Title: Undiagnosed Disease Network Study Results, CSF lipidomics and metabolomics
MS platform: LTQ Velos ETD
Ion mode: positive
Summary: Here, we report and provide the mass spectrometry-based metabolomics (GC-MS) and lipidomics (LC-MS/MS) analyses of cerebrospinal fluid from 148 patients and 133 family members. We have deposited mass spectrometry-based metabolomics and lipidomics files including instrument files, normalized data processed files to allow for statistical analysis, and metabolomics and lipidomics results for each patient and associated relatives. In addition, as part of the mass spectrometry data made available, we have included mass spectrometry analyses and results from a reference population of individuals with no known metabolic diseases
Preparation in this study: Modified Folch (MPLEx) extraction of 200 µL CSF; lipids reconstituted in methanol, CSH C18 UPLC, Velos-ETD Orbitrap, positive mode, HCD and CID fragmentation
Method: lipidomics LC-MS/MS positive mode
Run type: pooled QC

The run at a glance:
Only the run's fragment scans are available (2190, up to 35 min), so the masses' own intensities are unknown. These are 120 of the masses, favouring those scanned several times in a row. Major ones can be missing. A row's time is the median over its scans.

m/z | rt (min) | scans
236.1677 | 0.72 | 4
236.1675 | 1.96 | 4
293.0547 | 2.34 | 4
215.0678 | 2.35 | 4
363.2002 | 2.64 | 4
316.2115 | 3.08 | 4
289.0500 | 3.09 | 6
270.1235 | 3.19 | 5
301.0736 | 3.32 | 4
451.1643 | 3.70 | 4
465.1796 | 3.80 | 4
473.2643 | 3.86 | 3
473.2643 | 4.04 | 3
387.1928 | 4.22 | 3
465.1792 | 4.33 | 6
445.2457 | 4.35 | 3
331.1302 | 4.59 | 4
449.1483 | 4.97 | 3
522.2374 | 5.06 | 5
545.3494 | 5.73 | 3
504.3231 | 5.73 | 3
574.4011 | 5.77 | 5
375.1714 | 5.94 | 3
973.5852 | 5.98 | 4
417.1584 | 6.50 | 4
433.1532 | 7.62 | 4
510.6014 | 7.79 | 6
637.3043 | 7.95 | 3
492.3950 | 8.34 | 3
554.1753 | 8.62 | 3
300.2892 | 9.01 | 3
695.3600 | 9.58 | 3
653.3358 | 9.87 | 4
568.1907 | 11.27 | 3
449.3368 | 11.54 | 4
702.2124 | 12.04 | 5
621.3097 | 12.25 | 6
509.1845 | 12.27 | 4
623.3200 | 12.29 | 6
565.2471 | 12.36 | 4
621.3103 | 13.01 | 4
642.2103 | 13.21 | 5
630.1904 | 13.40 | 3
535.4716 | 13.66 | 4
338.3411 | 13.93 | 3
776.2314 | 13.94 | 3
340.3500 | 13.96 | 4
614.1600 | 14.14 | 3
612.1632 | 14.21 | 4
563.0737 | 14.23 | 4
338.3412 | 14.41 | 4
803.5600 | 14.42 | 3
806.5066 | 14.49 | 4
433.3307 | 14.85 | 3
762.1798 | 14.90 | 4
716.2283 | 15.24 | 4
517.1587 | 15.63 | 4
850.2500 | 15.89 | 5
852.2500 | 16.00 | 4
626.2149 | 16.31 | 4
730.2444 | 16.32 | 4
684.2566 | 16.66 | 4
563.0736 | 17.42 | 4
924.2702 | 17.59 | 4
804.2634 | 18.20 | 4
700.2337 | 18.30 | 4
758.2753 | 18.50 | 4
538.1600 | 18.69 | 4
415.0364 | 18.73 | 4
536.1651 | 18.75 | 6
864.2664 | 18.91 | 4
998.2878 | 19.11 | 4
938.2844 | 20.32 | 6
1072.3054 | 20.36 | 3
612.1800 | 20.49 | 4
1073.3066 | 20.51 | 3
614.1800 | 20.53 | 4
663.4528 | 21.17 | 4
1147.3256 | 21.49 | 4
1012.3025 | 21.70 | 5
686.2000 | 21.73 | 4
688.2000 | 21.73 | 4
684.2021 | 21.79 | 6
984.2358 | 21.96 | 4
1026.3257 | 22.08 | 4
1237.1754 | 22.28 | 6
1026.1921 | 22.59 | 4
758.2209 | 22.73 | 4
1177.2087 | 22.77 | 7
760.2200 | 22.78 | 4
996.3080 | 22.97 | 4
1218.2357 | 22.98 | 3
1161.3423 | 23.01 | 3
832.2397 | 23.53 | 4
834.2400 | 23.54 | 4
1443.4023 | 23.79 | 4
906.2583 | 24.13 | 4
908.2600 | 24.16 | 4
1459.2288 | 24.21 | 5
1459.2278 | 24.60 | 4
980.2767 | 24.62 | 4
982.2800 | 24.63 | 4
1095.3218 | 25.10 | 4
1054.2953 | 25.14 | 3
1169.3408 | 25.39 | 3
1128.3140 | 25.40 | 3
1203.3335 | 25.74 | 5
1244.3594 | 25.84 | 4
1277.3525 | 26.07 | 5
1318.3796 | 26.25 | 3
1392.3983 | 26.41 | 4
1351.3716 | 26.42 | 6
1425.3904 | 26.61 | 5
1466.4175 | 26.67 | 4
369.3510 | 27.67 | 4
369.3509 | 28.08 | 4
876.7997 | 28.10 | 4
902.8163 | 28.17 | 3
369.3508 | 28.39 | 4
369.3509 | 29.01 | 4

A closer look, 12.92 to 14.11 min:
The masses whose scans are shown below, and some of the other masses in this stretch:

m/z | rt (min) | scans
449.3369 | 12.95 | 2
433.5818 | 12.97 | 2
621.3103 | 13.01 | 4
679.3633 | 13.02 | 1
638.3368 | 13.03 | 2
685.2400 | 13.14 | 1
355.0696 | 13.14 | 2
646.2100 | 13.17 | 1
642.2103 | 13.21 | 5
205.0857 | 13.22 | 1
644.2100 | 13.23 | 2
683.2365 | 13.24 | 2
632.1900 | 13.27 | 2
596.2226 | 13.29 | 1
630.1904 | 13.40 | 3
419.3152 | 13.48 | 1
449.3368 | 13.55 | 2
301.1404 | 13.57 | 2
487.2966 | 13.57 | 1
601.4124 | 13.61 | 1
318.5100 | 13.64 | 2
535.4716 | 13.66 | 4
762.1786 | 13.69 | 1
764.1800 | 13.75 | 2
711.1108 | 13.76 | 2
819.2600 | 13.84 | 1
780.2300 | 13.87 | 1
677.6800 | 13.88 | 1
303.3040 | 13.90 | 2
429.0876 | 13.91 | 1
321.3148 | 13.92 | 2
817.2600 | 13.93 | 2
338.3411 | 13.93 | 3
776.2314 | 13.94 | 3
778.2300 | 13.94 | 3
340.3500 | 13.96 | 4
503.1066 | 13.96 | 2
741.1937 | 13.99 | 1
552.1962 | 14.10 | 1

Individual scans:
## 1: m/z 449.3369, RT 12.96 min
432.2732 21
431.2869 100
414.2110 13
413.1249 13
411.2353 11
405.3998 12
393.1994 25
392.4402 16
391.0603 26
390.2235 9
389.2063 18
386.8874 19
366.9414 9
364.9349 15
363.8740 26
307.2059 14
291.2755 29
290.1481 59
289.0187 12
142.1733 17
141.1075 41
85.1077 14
Tentative composition C26H45N2O4+. A better scan would help confirm this. Much of the strong signal is not assigned to this ion.

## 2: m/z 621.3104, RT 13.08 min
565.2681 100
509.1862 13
Tentative composition C33H51O7P2+. A better scan would help confirm this.

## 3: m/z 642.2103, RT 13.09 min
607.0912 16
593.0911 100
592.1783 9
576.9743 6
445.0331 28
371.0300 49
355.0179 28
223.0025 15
Likely siloxane background ion. A better scan would help confirm this.

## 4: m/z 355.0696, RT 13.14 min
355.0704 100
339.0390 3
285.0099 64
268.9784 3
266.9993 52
Likely siloxane background ion.

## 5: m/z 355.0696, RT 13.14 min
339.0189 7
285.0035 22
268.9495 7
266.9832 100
Likely siloxane background ion. A better scan would help confirm this.

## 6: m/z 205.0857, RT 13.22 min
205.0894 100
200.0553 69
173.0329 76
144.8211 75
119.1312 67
Tentative composition C12H13O3+.

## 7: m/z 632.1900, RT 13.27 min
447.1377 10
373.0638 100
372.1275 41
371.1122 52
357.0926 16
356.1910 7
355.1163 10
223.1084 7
Likely siloxane background ion. A better scan would help confirm this.

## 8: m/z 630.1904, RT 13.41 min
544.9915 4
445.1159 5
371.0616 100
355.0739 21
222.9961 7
Likely siloxane background ion. A better scan would help confirm this.

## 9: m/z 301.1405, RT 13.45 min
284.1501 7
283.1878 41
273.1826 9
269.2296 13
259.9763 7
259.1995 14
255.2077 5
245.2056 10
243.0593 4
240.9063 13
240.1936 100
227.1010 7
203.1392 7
Ion formula C16H22NaO4+; adduct and structure open. Another ion of the same compound would help confirm this.

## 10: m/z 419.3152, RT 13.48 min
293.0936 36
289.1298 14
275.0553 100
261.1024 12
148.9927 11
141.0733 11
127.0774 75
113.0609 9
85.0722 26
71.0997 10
Ion formula C26H43O4+; adduct and structure open. A better scan would help confirm this. Much of the strong signal is not assigned to this ion.

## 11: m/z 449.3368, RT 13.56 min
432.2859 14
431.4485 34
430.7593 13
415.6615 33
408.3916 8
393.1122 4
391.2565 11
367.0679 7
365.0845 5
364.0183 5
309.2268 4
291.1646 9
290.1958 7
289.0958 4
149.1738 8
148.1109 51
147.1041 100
Tentative composition C26H45N2O4+. A better scan would help confirm this.

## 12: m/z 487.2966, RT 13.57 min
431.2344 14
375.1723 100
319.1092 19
Tentatively CC(C)(C)c1cc2c(c(C(C)(C)C)c1)OP(=O)(O)Oc1c(cc(C(C)(C)C)cc1C(C)(C)C)C2 (C29H43O4P, [M+H]+).
Fragment ions:
m/z 319.1092 C17H20O4P+
m/z 375.1723 C21H28O4P+
m/z 431.2344 C25H36O4P+ loss of C4H8
Possible structures for C29H43O4P [M+H]+ (probability):
CC(C)(C)c1cc2c(c(C(C)(C)C)c1)OP(=O)(O)Oc1c(cc(C(C)(C)C)cc1C(C)(C)C)C2, p=54%
CC(C)(C)c1ccc2c(C(C)(C)C)c1Cc1c(C(C)(C)C)ccc(c1C(C)(C)C)OP(=O)(O)O2, p=4%
COP1(=O)Oc2c(cc(C(C)(C)C)cc2C(C)(C)C)-c2cc(C(C)(C)C)cc(C(C)(C)C)c2O1, p=4%
CC(C)(C)c1cc2c(c(C(C)(C)C)c1)Cc1c(cc(C(C)(C)C)cc1C(C)(C)C)OP(=O)(O)O2, p=4%
not listed, p=34%

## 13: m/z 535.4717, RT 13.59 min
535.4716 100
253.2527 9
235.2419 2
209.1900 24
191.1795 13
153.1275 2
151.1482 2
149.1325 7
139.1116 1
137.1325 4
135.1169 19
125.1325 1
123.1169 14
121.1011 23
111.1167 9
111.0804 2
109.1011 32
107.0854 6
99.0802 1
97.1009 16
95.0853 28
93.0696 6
Ion formula C34H63O4+; adduct and structure open. Class: Glycerolipids.
Fragment ions:
m/z 93.0696 C7H9+
m/z 95.0853 C7H11+
m/z 97.1009 C7H13+
m/z 99.0802 C6H11O+
m/z 107.0854 C8H11+
m/z 109.1011 C8H13+
m/z 111.0804 C7H11O+
m/z 111.1167 C8H15+
m/z 121.1011 C9H13+
m/z 123.1169 C9H15+
m/z 125.1325 C9H17+
m/z 135.1169 C10H15+
m/z 137.1325 C10H17+
m/z 139.1116 C9H15O+
m/z 149.1325 C11H17+
m/z 151.1482 C11H19+
m/z 153.1275 C10H17O+
m/z 191.1795 C14H23+
m/z 209.1900 C14H25O+
m/z 235.2419 C17H31+
m/z 253.2527 C17H33O+
m/z 535.4716 precursor

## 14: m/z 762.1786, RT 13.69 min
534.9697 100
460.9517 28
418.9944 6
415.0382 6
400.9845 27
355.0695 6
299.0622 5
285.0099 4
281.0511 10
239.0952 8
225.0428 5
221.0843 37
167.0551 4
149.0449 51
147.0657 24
Small ions: 149.0449 C5H9O5+, 147.0657 C6H11O4+.

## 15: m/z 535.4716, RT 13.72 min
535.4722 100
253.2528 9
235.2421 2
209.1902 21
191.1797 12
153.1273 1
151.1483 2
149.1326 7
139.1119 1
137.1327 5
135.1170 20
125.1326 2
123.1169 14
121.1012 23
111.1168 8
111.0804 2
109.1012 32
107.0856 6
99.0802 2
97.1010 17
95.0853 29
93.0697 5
Ion formula C34H63O4+; adduct and structure open.
Fragment ions:
m/z 93.0697 C7H9+
m/z 95.0853 C7H11+
m/z 97.1010 C7H13+
m/z 99.0802 C6H11O+
m/z 107.0856 C8H11+
m/z 109.1012 C8H13+
m/z 111.0804 C7H11O+
m/z 111.1168 C8H15+
m/z 121.1012 C9H13+
m/z 123.1169 C9H15+
m/z 125.1326 C9H17+
m/z 135.1170 C10H15+
m/z 137.1327 C10H17+
m/z 139.1119 C9H15O+
m/z 149.1326 C11H17+
m/z 151.1483 C11H19+
m/z 153.1273 C10H17O+
m/z 191.1797 C14H23+
m/z 209.1902 C14H25O+
m/z 235.2421 C17H31+
m/z 253.2528 C17H33O+
m/z 535.4722 precursor

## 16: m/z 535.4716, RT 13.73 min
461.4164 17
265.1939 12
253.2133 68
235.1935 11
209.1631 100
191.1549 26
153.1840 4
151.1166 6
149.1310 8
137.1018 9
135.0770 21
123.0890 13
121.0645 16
Ion formula C34H63O4+; adduct and structure open. A better scan would help confirm this.

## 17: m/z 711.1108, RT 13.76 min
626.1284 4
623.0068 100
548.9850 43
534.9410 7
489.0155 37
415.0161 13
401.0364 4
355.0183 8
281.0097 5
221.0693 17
Likely siloxane background ion. A better scan would help confirm this.

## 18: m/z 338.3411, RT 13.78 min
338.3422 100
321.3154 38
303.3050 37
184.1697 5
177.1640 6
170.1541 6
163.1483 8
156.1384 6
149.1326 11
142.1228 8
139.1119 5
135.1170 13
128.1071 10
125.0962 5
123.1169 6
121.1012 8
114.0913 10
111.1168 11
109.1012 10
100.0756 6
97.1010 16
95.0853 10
FA 22:1 amide, C22H43NO, [M+H]+ (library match).
Fragment ions:
m/z 97.1010 C7H13+
m/z 109.1012 C8H13+
m/z 111.1168 C8H15+
m/z 114.0913 C6H12NO+
m/z 121.1012 C9H13+
m/z 123.1169 C9H15+
m/z 128.1071 C7H14NO+
m/z 135.1170 C10H15+
m/z 139.1119 C9H15O+
m/z 142.1228 C8H16NO+
m/z 149.1326 C11H17+
m/z 156.1384 C9H18NO+
m/z 163.1483 C12H19+
m/z 170.1541 C10H20NO+
m/z 177.1640 C13H21+
m/z 184.1697 C11H22NO+
m/z 303.3050 C22H39+ loss of H2O + NH3
m/z 321.3154 C22H41O+ loss of NH3
m/z 338.3422 precursor

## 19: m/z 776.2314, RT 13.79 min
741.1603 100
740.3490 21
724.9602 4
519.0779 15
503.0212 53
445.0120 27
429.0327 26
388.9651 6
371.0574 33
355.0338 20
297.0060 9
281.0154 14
Likely siloxane background ion. A better scan would help confirm this.

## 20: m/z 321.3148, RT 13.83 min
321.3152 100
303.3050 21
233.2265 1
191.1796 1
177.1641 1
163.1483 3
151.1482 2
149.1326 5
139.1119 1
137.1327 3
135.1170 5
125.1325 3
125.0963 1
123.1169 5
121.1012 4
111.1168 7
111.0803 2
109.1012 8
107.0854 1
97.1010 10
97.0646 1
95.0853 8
Comes out with scan 18, and together they fit one molecule, C22H43NO, as [M+H]+ there and [M+H-NH3]+ here. So this ion is probably C22H41O+.
Fragment ions:
m/z 95.0853 C7H11+
m/z 97.0646 C6H9O+
m/z 97.1010 C7H13+
m/z 107.0854 C8H11+
m/z 109.1012 C8H13+
m/z 111.0803 C7H11O+
m/z 111.1168 C8H15+
m/z 121.1012 C9H13+
m/z 123.1169 C9H15+
m/z 125.0963 C8H13O+
m/z 125.1325 C9H17+
m/z 135.1170 C10H15+
m/z 137.1327 C10H17+
m/z 139.1119 C9H15O+
m/z 149.1326 C11H17+
m/z 151.1482 C11H19+
m/z 163.1483 C12H19+
m/z 177.1641 C13H21+
m/z 191.1796 C14H23+
m/z 233.2265 C17H29+ loss of C5H12O
m/z 303.3050 C22H39+ loss of H2O
m/z 321.3152 precursor

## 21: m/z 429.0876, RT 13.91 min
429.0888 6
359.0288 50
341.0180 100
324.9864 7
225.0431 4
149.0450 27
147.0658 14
Likely siloxane background ion.

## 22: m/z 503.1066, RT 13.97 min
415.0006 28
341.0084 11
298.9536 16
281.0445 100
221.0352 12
Likely siloxane background ion. A better scan would help confirm this.

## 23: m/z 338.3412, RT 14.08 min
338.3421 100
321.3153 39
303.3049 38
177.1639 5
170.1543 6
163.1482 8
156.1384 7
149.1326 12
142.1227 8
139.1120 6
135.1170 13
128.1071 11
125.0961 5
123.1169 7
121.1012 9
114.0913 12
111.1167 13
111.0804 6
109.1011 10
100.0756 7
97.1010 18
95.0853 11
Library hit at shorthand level: FA 22:1 amide | C22H43NO | [M+H]+.
Fragment ions:
m/z 97.1010 C7H13+
m/z 109.1011 C8H13+
m/z 111.1167 C8H15+
m/z 114.0913 C6H12NO+
m/z 121.1012 C9H13+
m/z 123.1169 C9H15+
m/z 128.1071 C7H14NO+
m/z 135.1170 C10H15+
m/z 139.1120 C9H15O+
m/z 142.1227 C8H16NO+
m/z 149.1326 C11H17+
m/z 156.1384 C9H18NO+
m/z 163.1482 C12H19+
m/z 170.1543 C10H20NO+
m/z 177.1639 C13H21+
m/z 303.3049 C22H39+ loss of H2O + NH3
m/z 321.3153 C22H41O+ loss of NH3
m/z 338.3421 precursor

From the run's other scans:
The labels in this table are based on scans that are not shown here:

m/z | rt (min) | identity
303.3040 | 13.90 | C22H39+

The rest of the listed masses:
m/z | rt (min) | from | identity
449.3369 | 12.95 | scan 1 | tentatively C26H45N2O4+ (the spectrum may be mixed)
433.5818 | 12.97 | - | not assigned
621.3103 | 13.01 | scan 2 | tentatively C33H51O7P2+
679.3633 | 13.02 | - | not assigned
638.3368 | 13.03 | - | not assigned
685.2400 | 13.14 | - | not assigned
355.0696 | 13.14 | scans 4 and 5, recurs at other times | probably a siloxane background ion (perhaps background, or a peak's tail)
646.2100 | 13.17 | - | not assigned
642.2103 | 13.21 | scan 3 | probably a siloxane background ion
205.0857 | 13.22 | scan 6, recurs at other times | tentatively C12H13O3+ (perhaps background, or a peak's tail)
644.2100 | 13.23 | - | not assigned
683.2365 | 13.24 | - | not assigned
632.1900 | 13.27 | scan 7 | probably a siloxane background ion
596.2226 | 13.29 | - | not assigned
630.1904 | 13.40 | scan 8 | probably a siloxane background ion
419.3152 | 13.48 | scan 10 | probably C26H43O4+ (the spectrum may be mixed)
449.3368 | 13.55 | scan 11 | tentatively C26H45N2O4+
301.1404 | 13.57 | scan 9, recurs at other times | probably C16H22NaO4+ (perhaps background, or a peak's tail)
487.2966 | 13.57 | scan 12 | tentatively CC(C)(C)c1cc2c(c(C(C)(C)C)c1)OP(=O)(O)Oc1c(cc(C(C)(C)C)cc1C(C)(C)C)C2, C29H43O4P [M+H]+, usually a lab contaminant
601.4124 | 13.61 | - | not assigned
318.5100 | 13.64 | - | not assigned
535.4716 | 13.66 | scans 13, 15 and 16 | C34H63O4+
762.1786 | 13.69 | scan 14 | not assigned
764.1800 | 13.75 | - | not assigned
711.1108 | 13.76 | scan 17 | probably a siloxane background ion
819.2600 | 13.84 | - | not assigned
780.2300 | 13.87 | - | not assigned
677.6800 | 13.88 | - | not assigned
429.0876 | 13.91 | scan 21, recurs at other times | probably a siloxane background ion (perhaps background, or a peak's tail)
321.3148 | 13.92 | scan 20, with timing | probably [M+H-NH3]+ of the molecule that gives 338.3411 (putatively FA 22:1 amide), usually a lab contaminant
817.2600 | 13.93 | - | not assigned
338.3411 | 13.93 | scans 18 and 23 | putatively FA 22:1 amide, C22H43NO [M+H]+, usually a lab contaminant
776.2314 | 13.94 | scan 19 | probably a siloxane background ion
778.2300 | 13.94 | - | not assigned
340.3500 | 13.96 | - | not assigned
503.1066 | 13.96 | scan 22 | probably a siloxane background ion
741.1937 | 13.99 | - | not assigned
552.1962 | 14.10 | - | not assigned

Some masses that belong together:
- At 13.93 min, 2 masses probably come from one molecule, putatively FA 22:1 amide (C22H43NO), usually a lab contaminant: 338.3411 [M+H]+ and 321.3148 [M+H-NH3]+.